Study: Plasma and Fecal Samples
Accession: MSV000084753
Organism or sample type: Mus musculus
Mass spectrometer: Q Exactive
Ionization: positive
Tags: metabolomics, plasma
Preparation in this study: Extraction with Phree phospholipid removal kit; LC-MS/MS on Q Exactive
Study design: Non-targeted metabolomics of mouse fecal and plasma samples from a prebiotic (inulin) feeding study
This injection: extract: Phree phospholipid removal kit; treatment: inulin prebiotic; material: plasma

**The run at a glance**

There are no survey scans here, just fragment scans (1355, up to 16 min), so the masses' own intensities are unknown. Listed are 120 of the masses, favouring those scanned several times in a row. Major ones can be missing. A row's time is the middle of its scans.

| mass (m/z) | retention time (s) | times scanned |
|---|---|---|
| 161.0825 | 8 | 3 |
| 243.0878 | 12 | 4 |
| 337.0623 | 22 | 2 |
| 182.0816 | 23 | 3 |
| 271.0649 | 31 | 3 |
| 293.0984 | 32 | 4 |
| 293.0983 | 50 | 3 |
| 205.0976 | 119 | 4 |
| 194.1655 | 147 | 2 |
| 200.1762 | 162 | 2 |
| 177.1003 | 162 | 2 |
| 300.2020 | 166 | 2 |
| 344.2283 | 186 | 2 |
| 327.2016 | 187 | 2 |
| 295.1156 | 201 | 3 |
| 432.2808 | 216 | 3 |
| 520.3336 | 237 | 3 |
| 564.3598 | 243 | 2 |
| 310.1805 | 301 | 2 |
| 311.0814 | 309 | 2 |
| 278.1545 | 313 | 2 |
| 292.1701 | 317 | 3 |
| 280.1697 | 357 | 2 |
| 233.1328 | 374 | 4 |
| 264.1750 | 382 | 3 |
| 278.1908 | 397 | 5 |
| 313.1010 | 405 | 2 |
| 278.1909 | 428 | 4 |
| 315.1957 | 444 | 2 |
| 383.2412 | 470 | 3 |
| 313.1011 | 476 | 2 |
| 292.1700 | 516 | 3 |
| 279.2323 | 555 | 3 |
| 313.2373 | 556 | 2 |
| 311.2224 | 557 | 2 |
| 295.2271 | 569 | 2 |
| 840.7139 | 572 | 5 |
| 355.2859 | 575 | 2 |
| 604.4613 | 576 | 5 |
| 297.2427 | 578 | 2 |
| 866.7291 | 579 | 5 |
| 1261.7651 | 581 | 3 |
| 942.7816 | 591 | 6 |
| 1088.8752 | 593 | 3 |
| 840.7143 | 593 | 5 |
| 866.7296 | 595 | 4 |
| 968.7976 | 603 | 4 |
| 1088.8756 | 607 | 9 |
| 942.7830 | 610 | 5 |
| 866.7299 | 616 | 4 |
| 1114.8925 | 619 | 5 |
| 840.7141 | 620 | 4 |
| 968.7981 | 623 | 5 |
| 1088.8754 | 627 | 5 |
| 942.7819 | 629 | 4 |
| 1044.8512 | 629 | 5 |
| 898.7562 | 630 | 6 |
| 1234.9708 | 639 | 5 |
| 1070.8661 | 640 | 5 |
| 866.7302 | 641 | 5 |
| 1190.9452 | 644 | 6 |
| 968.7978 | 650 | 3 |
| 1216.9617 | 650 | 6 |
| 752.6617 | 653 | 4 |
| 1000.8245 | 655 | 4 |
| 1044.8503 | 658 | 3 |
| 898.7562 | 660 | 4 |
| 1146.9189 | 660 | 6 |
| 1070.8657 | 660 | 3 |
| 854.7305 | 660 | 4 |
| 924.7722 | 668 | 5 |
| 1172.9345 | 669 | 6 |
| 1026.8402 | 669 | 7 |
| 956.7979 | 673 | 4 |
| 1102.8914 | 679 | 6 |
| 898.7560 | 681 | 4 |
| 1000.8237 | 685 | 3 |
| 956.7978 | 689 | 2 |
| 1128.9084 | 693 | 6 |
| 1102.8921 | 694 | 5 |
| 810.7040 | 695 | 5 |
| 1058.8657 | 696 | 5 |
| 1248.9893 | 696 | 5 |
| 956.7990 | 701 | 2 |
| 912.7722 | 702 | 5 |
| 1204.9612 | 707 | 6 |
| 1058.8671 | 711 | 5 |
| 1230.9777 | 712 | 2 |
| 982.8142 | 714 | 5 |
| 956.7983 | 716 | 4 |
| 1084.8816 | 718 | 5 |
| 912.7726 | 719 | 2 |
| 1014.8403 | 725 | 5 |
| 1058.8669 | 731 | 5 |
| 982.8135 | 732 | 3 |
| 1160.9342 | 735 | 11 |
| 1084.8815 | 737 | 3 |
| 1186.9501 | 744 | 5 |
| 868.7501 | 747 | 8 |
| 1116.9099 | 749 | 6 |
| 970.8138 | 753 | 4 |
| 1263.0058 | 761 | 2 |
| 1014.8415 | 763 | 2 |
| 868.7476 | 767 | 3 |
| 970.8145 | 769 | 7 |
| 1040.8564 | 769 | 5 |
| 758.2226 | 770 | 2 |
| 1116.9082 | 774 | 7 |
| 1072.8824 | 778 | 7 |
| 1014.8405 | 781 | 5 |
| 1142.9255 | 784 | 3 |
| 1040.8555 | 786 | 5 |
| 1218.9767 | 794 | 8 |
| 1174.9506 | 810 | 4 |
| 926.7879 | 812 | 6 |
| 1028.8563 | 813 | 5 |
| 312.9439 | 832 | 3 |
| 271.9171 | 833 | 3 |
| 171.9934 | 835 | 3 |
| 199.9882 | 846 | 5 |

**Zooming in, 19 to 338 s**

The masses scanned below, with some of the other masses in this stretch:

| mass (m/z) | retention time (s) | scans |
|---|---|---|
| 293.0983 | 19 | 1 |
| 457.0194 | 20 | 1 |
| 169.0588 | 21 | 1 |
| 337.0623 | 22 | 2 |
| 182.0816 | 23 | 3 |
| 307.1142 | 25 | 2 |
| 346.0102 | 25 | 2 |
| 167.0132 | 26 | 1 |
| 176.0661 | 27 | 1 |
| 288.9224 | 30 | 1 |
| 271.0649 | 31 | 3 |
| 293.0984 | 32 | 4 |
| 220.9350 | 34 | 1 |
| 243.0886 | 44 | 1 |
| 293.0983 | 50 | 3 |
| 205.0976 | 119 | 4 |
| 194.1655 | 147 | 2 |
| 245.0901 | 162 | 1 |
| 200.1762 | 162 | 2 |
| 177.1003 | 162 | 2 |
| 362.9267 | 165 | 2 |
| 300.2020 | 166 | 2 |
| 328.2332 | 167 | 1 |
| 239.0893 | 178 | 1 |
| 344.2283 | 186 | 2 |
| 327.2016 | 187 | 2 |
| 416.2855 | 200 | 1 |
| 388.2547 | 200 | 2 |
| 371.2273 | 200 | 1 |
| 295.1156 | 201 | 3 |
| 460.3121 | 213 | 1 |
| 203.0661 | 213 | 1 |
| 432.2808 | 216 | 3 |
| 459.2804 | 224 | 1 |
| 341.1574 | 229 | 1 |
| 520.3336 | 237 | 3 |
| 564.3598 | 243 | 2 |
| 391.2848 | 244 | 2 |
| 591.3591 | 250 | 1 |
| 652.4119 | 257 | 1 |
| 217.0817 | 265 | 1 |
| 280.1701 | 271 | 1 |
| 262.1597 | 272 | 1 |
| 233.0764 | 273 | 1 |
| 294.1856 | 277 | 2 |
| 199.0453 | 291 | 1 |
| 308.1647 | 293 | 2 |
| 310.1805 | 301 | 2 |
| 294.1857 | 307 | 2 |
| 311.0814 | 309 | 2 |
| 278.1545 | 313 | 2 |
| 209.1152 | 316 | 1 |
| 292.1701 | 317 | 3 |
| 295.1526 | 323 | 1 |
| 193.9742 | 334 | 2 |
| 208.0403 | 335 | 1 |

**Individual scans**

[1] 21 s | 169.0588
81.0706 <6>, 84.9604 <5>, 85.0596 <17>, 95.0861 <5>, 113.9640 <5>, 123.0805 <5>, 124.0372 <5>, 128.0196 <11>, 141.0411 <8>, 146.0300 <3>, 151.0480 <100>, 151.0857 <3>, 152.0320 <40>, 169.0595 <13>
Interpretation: C5H10N2NaO3+; most likely C5H10N2O3 as [M+Na]+. No structure assigned. A better scan would help confirm this.
Candidates for C5H10N2O3 [M+Na]+, with the chance of each:
Glutamine, NC(=O)CCC(N)C(=O)O, p=21%
Isoglutamine, NC(=O)C(N)CCC(=O)O, p=4%
none of these, p=75%

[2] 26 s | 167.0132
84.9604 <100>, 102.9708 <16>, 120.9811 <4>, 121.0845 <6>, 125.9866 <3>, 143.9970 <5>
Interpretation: Likely inorganic or metal-containing ion.

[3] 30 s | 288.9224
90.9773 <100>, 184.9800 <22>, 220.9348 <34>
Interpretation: Likely inorganic or metal-containing ion.

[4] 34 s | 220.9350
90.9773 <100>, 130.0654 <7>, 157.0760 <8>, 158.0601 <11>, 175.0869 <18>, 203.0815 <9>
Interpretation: Unknown.

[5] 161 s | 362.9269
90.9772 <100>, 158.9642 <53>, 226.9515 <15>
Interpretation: Likely salt cluster ion.

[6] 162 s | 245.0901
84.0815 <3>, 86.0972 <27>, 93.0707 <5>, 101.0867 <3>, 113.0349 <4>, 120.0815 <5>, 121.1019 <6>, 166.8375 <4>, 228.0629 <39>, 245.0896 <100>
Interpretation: Ion formula probably C11H14N2NaO3+.

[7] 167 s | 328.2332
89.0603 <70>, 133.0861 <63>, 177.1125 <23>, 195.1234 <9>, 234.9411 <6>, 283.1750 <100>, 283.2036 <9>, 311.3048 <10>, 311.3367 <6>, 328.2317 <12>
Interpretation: Tentatively CCOCCOCCOCCOCCOCCOCCO (C14H30O7, [M+NH4]+).
Candidates for C14H30O7 [M+NH4]+, with the chance of each:
CCOCCOCCOCCOCCOCCOCCO, p=62%
none of these, p=38%

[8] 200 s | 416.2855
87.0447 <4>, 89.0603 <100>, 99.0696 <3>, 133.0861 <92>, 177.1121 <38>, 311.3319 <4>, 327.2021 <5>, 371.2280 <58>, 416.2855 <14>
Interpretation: C18H42NO9+; most likely C18H38O9 as [M+NH4]+. No structure assigned. Likely class: Organooxygen compounds.
Candidates for C18H38O9 [M+NH4]+, with the chance of each:
3,6,9,12,15,18,21,24-octaoxahexacosan-1-ol, CCOCCOCCOCCOCCOCCOCCOCCOCCO, p=40%
none of these, p=60%

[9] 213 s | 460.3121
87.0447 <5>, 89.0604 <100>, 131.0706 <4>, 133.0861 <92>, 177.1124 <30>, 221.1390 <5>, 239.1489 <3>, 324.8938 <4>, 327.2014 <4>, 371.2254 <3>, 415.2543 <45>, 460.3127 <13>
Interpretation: Tentatively PEG-10EO, CCOCCOCCOCCOCCOCCOCCOCCOCCOCCO (C20H42O10, [M+NH4]+).
Candidates for C20H42O10 [M+NH4]+, with the chance of each:
PEG-10EO, CCOCCOCCOCCOCCOCCOCCOCCOCCOCCO, p=54%
none of these, p=46%

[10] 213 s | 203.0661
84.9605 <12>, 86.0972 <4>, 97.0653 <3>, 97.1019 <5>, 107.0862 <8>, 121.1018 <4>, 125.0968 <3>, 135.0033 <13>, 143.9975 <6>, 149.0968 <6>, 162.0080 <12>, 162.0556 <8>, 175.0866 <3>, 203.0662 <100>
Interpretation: Precursor loses C5H8 to 135.0033.

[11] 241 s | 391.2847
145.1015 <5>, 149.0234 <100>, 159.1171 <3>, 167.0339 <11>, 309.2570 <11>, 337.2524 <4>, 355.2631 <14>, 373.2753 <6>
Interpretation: Tentatively Apocholic acid, CC(CCC(=O)O)C1CCC2=C3CCC4CC(O)CCC4(C)C3CC(O)C21C (C24H38O4, [M+H]+).
Candidates for C24H38O4 [M+H]+, with the chance of each:
Apocholic acid, CC(CCC(=O)O)C1CCC2=C3CCC4CC(O)CCC4(C)C3CC(O)C21C, p=52%
3a,7k-chenodeoxy-cholic-acid, CC(CCC(=O)O)C1CCC2C3C(=O)CC4CC(O)CCC4(C)C3CCC12C, p=7%
7beta-Hydroxy-12-oxo-5beta-cholan-24-oic Acid, CC(CCC(=O)O)C1CCC2C3C(O)CC4CCCCC4(C)C3CC(=O)C12C, p=6%
none of these, p=35%

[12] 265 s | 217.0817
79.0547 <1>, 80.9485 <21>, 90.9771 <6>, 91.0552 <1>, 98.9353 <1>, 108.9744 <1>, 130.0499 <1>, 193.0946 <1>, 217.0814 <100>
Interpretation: Fragments with one fitting formula: 130.0499 C5H8NO3+, 79.0547 C6H7+.

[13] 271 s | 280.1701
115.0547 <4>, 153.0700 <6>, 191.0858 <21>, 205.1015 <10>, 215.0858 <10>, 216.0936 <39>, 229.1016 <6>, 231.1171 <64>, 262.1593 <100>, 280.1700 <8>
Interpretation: Putatively E-10-Hydroxynortriptyline (C19H21NO, [M+H]+): CNCCC=C1c2ccccc2CC(O)c2ccccc21

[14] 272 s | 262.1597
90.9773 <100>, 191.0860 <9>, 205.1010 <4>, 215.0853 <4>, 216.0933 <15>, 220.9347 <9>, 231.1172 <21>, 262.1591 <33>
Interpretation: Comes out with scan 13, and together they fit one molecule, C19H21NO, as [M+H]+ there and [M+H-H2O]+ here. The ion is then C19H20N+.

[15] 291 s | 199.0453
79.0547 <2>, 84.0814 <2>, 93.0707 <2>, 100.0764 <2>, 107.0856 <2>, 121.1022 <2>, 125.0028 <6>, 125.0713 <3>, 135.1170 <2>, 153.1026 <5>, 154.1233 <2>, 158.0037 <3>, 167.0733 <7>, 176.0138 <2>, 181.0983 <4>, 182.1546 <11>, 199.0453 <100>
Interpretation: Not annotated.

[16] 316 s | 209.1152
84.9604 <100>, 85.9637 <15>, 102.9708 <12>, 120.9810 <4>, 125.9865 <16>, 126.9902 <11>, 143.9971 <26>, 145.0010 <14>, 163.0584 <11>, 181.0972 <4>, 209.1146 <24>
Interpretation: The ion is C10H18NaO3+. Another ion of the same compound would help confirm this. Some main peaks are unassigned, so the spectrum may be mixed.

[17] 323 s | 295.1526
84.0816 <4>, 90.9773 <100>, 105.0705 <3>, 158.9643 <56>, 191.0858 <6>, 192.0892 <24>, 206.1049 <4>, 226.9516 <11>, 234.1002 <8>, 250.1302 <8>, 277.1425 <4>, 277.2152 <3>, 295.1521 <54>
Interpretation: Ion formula probably C14H24NaO5+. Another ion of the same compound would help confirm this. Some main peaks are unassigned, so the spectrum may be mixed.

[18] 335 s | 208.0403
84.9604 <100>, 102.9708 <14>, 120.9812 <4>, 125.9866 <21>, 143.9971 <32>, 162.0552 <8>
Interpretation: Likely calcium adduct ion: CaC7H10N3O2+.

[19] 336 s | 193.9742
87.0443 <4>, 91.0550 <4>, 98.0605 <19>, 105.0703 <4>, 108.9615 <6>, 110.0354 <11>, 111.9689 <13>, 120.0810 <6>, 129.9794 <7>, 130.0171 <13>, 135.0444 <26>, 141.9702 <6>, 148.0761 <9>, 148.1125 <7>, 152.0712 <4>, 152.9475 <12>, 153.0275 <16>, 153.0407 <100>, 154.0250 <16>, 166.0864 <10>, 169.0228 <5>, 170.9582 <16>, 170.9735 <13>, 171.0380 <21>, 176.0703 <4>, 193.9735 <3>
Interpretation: Unassigned.

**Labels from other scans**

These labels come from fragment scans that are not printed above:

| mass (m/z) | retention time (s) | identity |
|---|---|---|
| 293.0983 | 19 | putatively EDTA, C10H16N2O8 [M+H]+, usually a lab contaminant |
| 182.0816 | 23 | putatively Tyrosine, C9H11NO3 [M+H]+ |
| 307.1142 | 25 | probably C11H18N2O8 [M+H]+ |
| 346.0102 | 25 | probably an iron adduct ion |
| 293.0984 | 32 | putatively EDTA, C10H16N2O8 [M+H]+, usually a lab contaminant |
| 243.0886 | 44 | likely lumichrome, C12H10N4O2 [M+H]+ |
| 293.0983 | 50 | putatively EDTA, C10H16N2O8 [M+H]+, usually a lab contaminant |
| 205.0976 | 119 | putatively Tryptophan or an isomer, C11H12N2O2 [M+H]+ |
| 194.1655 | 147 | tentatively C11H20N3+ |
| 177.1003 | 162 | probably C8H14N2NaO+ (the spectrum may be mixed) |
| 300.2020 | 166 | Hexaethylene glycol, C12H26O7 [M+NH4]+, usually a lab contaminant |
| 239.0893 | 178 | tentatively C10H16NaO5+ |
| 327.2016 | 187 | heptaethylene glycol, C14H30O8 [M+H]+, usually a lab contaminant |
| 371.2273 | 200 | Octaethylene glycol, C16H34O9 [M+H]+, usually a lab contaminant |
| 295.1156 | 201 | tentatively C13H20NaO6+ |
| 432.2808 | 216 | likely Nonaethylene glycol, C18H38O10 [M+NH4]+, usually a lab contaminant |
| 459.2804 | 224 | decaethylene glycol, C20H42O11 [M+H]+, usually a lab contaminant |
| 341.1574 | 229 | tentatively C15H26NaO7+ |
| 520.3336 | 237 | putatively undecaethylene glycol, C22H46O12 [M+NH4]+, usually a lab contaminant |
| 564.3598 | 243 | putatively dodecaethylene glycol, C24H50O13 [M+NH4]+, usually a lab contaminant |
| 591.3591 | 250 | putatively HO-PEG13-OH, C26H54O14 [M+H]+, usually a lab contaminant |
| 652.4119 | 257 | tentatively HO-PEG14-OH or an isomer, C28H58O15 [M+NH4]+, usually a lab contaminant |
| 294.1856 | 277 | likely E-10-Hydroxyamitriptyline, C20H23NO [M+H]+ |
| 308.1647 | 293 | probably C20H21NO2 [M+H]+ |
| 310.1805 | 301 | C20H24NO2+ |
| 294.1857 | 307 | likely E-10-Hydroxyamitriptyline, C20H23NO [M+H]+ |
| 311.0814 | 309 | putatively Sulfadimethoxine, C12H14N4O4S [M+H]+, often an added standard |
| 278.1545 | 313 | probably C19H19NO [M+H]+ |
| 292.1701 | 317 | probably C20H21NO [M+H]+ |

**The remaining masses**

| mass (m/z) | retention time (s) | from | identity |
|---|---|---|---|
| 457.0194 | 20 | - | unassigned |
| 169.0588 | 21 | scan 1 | probably C5H10N2O3 [M+Na]+ |
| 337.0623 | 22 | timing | probably [M+2Na-H]+ of the molecule that gives 293.0983 (putatively EDTA), usually a lab contaminant |
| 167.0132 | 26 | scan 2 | probably an inorganic or metal-containing ion |
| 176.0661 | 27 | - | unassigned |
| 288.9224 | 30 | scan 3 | probably an inorganic or metal-containing ion |
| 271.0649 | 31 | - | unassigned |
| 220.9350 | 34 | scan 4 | unassigned |
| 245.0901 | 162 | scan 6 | tentatively C11H14N2NaO3+ |
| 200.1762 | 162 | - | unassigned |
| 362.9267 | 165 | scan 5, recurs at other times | probably a salt cluster ion (perhaps background, or a peak's tail) |
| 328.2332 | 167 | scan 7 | tentatively CCOCCOCCOCCOCCOCCOCCO, C14H30O7 [M+NH4]+, usually a lab contaminant |
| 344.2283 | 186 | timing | probably [M+NH4]+ of the molecule that gives 327.2016 (heptaethylene glycol), usually a lab contaminant |
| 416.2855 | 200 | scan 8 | probably C18H38O9 [M+NH4]+, in a PEG-type series, so probably a contaminant |
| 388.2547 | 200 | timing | probably [M+NH4]+ of the molecule that gives 371.2273 (Octaethylene glycol), usually a lab contaminant |
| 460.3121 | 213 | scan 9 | tentatively PEG-10EO, C20H42O10 [M+NH4]+, usually a lab contaminant |
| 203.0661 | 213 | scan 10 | unassigned |
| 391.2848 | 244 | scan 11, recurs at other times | tentatively Apocholic acid, C24H38O4 [M+H]+ (perhaps background, or a peak's tail) |
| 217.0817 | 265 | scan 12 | unassigned |
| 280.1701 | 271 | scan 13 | putatively E-10-Hydroxynortriptyline, C19H21NO [M+H]+ |
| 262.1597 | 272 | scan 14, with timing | probably [M+H-H2O]+ of the molecule that gives 280.1701 (putatively E-10-Hydroxynortriptyline) |
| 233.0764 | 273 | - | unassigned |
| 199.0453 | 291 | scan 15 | unassigned |
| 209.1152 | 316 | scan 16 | probably C10H18NaO3+ (the spectrum may be mixed) |
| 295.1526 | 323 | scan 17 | tentatively C14H24NaO5+ (the spectrum may be mixed) |
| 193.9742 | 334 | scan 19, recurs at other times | unassigned (perhaps background, or a peak's tail) |
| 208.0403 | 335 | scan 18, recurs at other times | probably a calcium adduct ion (perhaps background, or a peak's tail) |

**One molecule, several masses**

- At 19 s, 2 masses probably come from one molecule, putatively EDTA (C10H16N2O8), usually a lab contaminant: 293.0983 [M+H]+ and 337.0623 [M+2Na-H]+.
- At 187 s, 2 masses probably come from one molecule, heptaethylene glycol (C14H30O8), usually a lab contaminant: 327.2016 [M+H]+ and 344.2283 [M+NH4]+.
- At 200 s, 2 masses probably come from one molecule, Octaethylene glycol (C16H34O9), usually a lab contaminant: 371.2273 [M+H]+ and 388.2547 [M+NH4]+.
- At 271 s, 2 masses probably come from one molecule, putatively E-10-Hydroxynortriptyline (C19H21NO): 280.1701 [M+H]+ and 262.1597 [M+H-H2O]+.